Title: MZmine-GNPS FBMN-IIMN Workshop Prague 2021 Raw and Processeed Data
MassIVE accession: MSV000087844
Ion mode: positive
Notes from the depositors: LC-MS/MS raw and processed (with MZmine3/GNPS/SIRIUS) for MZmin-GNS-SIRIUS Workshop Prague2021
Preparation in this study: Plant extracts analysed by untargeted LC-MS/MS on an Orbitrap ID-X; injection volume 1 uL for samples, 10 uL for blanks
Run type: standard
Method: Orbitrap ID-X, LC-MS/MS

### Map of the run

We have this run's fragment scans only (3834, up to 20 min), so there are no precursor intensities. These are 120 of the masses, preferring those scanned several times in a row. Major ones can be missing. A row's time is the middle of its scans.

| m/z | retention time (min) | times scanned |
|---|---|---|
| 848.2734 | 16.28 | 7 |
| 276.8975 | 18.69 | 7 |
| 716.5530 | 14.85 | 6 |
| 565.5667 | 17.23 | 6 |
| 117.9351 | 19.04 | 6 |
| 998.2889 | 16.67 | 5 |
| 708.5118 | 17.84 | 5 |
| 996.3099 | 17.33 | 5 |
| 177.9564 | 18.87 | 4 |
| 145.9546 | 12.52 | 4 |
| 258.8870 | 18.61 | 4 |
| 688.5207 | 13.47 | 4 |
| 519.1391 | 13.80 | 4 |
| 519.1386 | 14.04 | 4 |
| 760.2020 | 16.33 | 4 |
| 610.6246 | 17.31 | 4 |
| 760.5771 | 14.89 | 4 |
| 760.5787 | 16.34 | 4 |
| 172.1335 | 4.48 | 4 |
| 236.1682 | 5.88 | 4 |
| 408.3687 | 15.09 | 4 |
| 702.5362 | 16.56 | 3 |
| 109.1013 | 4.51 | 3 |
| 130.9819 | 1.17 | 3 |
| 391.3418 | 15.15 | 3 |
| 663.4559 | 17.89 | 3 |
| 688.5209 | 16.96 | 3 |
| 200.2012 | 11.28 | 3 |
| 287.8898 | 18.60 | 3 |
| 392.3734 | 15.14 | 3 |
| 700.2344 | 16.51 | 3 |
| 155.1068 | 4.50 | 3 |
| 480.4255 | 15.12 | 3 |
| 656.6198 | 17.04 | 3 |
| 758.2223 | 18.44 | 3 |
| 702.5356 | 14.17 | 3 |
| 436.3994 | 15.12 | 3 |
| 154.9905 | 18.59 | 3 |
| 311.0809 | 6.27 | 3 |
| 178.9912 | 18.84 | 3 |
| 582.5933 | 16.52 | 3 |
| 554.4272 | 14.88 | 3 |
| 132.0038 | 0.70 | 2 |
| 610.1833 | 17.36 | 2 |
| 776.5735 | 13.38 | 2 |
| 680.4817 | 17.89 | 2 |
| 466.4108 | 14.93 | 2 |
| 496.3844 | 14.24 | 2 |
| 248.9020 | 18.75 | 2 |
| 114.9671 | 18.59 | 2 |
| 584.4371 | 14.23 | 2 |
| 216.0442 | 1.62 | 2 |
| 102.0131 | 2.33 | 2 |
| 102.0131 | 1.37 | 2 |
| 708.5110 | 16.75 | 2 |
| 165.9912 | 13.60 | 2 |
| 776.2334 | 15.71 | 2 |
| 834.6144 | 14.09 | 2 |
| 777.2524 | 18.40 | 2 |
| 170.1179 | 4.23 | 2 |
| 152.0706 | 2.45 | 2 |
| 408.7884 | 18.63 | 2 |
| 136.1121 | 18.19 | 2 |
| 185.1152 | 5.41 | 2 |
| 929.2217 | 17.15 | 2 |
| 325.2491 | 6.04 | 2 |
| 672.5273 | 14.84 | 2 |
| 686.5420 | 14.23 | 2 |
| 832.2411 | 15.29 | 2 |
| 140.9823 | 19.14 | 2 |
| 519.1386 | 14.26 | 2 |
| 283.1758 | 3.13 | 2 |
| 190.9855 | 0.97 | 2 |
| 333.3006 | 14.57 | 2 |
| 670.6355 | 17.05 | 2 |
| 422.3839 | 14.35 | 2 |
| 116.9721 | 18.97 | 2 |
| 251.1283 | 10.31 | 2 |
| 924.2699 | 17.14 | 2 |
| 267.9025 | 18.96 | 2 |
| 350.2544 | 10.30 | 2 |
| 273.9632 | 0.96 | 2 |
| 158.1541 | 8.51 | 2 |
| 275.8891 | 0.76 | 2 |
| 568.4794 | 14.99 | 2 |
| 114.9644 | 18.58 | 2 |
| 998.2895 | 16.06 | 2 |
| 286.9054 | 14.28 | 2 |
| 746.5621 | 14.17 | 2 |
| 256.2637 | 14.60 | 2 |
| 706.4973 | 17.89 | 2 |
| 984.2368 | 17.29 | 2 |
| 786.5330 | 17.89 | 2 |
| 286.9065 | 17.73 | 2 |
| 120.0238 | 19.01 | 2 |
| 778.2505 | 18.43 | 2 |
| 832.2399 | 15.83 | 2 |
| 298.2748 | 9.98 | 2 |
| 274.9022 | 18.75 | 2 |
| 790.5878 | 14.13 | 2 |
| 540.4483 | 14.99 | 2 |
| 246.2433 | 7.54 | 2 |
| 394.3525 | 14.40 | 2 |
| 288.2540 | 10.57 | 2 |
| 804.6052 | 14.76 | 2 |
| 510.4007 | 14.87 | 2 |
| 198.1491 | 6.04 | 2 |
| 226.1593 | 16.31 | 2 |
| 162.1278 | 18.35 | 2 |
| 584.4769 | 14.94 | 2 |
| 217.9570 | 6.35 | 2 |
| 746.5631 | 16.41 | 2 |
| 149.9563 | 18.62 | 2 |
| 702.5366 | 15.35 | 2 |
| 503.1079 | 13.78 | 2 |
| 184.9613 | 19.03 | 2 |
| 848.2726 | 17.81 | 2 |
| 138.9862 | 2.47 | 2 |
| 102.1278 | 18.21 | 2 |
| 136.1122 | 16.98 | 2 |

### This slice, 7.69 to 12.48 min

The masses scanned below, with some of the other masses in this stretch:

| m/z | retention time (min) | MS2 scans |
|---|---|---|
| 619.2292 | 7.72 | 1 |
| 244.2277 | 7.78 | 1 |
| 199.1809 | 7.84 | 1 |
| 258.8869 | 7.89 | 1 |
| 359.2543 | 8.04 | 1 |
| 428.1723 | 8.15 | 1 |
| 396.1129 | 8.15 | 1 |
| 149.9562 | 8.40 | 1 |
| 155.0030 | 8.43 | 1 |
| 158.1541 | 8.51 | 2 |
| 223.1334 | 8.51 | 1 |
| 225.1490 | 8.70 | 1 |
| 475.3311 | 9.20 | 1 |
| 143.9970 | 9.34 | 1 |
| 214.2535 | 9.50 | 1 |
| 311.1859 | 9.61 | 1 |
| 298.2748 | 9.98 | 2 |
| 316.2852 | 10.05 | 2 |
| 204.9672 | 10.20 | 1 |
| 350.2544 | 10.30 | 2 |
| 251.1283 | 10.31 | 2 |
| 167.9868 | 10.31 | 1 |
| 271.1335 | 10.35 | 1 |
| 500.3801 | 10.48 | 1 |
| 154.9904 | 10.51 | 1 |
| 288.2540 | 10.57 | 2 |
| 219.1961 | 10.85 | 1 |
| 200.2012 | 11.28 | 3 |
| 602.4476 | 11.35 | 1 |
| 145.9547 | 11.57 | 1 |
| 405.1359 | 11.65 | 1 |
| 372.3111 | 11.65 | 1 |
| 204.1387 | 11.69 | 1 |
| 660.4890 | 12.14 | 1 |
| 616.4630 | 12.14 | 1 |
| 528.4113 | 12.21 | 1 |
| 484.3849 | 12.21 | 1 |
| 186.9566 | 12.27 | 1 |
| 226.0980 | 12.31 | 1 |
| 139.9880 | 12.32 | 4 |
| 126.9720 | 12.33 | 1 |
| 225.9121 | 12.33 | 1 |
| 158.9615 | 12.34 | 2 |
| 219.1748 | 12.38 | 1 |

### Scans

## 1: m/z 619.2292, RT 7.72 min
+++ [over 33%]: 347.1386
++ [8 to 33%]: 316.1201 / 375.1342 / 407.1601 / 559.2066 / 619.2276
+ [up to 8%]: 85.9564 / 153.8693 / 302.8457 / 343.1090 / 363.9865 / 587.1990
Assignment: Ion C33H35N2O10+, likely [M+H]+ of C33H34N2O10; structure open. (p = 0.94).
Peak assignments:
343.1090 C21H15N2O3+
347.1386 C21H19N2O3+
375.1342 C22H19N2O4+
407.1601 C23H23N2O5+
559.2066 C31H31N2O8+ loss of C2H4O2
587.1990 C32H31N2O9+ loss of CH4O
619.2276 C33H35N2O10+ (precursor)

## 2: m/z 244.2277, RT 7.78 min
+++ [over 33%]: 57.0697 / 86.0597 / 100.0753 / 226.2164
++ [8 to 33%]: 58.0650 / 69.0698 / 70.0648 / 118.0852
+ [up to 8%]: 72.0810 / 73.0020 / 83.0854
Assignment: Ion C14H30NO2+, likely [M+H]+ of C14H29NO2; structure open. (p = 0.96).
Peak assignments:
57.0697 C4H9+
58.0650 C3H8N+
69.0698 C5H9+
70.0648 C4H8N+
72.0810 C4H10N+
83.0854 C6H11+
86.0597 C4H8NO+
100.0753 C5H10NO+
118.0852 C5H12NO2+
226.2164 C14H28NO+ loss of H2O

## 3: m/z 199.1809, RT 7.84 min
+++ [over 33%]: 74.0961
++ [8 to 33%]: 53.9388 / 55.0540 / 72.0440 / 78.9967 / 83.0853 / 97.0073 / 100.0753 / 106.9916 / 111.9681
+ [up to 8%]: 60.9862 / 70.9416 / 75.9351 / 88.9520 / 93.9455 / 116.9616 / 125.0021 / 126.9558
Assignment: Ion C11H23N2O+, likely [M+H]+ of C11H22N2O; structure open. This scan alone may not settle the call. (p = 0.76).
Peak assignments:
55.0540 C4H7+
72.0440 C3H6NO+
74.0961 C4H12N+
83.0853 C6H11+
100.0753 C5H10NO+ loss of C6H13N
Possible structures for C11H22N2O [M+H]+ (probability):
3-cyclohexyl-1,1-diethylurea, CCN(CC)C(=O)NC1CCCCC1 (0.19)
other (0.81)

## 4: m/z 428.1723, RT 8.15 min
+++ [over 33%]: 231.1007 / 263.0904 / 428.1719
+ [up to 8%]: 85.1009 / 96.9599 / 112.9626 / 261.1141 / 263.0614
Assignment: Not annotated.

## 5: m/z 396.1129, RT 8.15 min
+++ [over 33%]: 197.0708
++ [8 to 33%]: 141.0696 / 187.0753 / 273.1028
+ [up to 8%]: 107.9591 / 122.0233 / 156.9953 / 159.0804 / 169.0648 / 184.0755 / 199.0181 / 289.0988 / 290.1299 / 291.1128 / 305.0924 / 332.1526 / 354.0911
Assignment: Unknown.

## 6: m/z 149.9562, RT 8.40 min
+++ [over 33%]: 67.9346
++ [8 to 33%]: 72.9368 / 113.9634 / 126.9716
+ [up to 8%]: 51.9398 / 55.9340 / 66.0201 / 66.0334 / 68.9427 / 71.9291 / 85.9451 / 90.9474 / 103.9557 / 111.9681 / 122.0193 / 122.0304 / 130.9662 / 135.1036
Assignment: Likely inorganic or metal-containing ion. (p = 0.80)

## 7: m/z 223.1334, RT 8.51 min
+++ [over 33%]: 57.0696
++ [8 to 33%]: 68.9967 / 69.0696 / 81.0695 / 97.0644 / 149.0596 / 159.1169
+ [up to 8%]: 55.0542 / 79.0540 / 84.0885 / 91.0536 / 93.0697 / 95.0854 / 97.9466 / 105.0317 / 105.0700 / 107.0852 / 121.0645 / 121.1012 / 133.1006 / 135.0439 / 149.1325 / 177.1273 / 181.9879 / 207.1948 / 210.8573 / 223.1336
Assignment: Ion C13H19O3+, likely [M+H]+ of C13H18O3; structure open. (p = 0.86).
Peak assignments:
57.0696 C4H9+
68.9967 C3HO2+
69.0696 C5H9+
79.0540 C6H7+
81.0695 C6H9+
93.0697 C7H9+
97.0644 C6H9O+
107.0852 C8H11+
121.0645 C8H9O+
135.0439 C8H7O2+ loss of C5H12O
149.0596 C9H9O2+ loss of C4H10O
159.1169 C12H15+ loss of CH2O2 + H2O
177.1273 C12H17O+ loss of CH2O2
223.1336 C13H19O3+ (precursor)

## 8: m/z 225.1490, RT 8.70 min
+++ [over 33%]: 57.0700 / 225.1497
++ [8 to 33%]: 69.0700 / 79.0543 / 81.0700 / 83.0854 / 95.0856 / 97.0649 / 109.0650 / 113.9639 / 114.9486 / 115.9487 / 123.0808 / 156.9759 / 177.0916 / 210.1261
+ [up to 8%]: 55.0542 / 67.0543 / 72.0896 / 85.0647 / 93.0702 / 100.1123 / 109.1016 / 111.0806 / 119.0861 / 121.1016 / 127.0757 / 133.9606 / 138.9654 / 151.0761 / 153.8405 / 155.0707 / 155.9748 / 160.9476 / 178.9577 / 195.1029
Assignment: Unknown.

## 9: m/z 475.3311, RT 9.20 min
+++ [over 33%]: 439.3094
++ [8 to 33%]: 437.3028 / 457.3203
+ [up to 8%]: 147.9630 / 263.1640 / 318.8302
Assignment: Neutral losses: H2O to 457.3203, 2 H2O to 439.3094.

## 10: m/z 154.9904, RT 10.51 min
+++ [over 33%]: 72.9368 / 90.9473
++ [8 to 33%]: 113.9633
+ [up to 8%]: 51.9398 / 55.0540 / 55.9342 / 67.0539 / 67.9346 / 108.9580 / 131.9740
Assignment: Likely inorganic or metal-containing ion. (p = 0.80)

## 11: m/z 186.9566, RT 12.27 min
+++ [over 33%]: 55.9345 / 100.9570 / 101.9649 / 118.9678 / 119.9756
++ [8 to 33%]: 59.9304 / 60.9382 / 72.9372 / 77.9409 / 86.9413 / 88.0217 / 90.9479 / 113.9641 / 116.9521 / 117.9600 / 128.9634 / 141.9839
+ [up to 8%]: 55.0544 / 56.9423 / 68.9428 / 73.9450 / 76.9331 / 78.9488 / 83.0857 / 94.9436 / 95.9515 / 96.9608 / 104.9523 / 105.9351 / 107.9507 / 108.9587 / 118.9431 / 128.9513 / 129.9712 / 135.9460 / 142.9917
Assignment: Likely inorganic or metal-containing ion. (p = 0.80)

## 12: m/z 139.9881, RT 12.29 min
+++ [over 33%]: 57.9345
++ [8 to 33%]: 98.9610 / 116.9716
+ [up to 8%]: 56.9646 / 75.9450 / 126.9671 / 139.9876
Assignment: Likely inorganic or metal-containing ion. (p = 0.80)

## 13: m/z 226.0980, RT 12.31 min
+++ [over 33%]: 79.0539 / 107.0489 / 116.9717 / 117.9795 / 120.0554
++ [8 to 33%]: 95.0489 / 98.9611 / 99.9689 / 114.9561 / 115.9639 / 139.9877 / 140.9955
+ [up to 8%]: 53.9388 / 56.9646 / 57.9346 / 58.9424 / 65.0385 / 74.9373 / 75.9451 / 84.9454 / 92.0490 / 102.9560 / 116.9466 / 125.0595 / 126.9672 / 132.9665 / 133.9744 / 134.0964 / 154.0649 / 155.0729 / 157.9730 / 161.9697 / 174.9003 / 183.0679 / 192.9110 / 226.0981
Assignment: Ion formula C13H12N3O+; adduct and structure open.

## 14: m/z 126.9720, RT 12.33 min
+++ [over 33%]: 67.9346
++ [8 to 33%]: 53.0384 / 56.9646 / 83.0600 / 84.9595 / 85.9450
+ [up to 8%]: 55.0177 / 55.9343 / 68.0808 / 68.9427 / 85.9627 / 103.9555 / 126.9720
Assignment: Likely inorganic or metal-containing ion. (p = 0.80)

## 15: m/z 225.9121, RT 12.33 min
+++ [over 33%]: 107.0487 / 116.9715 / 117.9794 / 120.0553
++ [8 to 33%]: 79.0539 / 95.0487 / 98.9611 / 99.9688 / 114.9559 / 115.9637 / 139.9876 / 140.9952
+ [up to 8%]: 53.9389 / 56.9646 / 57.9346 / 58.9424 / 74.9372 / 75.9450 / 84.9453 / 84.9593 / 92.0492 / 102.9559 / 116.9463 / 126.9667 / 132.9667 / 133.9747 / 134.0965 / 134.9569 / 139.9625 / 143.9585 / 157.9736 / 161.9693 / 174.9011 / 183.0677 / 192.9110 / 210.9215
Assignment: Likely inorganic or metal-containing ion. This scan alone may not settle the call. (p = 0.78)

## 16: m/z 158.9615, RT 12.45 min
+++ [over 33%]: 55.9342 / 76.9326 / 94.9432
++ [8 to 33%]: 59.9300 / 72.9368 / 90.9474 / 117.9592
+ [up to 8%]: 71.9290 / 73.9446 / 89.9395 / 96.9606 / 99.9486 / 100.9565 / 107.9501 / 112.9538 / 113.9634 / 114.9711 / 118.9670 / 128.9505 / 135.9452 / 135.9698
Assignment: Likely salt cluster ion. (p = 0.80)

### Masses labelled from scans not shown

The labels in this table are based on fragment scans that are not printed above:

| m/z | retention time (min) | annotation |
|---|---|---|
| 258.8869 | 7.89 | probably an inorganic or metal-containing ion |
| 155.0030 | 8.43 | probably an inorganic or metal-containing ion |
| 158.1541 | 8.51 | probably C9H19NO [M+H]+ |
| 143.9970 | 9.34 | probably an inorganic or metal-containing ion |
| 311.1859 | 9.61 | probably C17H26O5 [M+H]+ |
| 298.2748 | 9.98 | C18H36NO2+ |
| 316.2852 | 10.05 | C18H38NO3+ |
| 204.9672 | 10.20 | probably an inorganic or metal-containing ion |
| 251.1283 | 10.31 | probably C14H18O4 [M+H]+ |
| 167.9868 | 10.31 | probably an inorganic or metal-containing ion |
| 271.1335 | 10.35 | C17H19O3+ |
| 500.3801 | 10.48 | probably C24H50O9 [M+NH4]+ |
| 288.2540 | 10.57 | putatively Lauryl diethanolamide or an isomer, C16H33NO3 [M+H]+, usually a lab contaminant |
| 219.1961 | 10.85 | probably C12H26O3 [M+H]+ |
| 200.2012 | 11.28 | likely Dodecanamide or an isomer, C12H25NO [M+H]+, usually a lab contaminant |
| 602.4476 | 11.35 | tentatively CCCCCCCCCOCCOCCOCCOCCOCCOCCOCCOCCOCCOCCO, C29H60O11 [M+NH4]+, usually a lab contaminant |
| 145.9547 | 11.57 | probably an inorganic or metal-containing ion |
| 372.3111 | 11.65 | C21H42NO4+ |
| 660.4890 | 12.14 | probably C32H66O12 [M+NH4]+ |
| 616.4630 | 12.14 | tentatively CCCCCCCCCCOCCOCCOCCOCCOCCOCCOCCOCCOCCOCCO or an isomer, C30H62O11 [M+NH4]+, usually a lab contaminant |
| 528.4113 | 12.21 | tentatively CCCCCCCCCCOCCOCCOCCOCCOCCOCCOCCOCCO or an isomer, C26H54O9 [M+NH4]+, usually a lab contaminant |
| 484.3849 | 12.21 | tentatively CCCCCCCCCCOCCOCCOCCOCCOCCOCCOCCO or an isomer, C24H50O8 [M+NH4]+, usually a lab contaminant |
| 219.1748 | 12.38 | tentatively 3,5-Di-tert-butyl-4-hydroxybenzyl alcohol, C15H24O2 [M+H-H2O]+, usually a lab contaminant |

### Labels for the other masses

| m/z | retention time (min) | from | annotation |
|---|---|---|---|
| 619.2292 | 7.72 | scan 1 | probably C33H34N2O10 [M+H]+ |
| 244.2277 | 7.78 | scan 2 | probably C14H29NO2 [M+H]+ |
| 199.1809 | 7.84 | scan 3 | probably C11H22N2O [M+H]+ |
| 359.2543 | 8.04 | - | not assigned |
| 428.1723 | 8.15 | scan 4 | not assigned |
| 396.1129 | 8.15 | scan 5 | not assigned |
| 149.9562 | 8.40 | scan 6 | probably an inorganic or metal-containing ion |
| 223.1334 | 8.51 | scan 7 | probably C13H18O3 [M+H]+ |
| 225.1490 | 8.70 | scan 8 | not assigned |
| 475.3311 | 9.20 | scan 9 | not assigned |
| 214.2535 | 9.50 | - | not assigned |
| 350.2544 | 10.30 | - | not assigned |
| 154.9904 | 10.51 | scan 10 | probably an inorganic or metal-containing ion |
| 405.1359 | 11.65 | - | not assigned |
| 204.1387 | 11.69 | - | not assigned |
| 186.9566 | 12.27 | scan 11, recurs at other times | probably an inorganic or metal-containing ion (perhaps background, or a peak's tail) |
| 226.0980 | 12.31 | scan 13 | probably C13H12N3O+ |
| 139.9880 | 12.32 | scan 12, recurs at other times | probably an inorganic or metal-containing ion (perhaps background, or a peak's tail) |
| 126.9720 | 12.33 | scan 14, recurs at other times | probably an inorganic or metal-containing ion (perhaps background, or a peak's tail) |
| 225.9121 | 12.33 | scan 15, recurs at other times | probably an inorganic or metal-containing ion (perhaps background, or a peak's tail) |
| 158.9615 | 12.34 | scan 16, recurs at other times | probably a salt cluster ion (perhaps background, or a peak's tail) |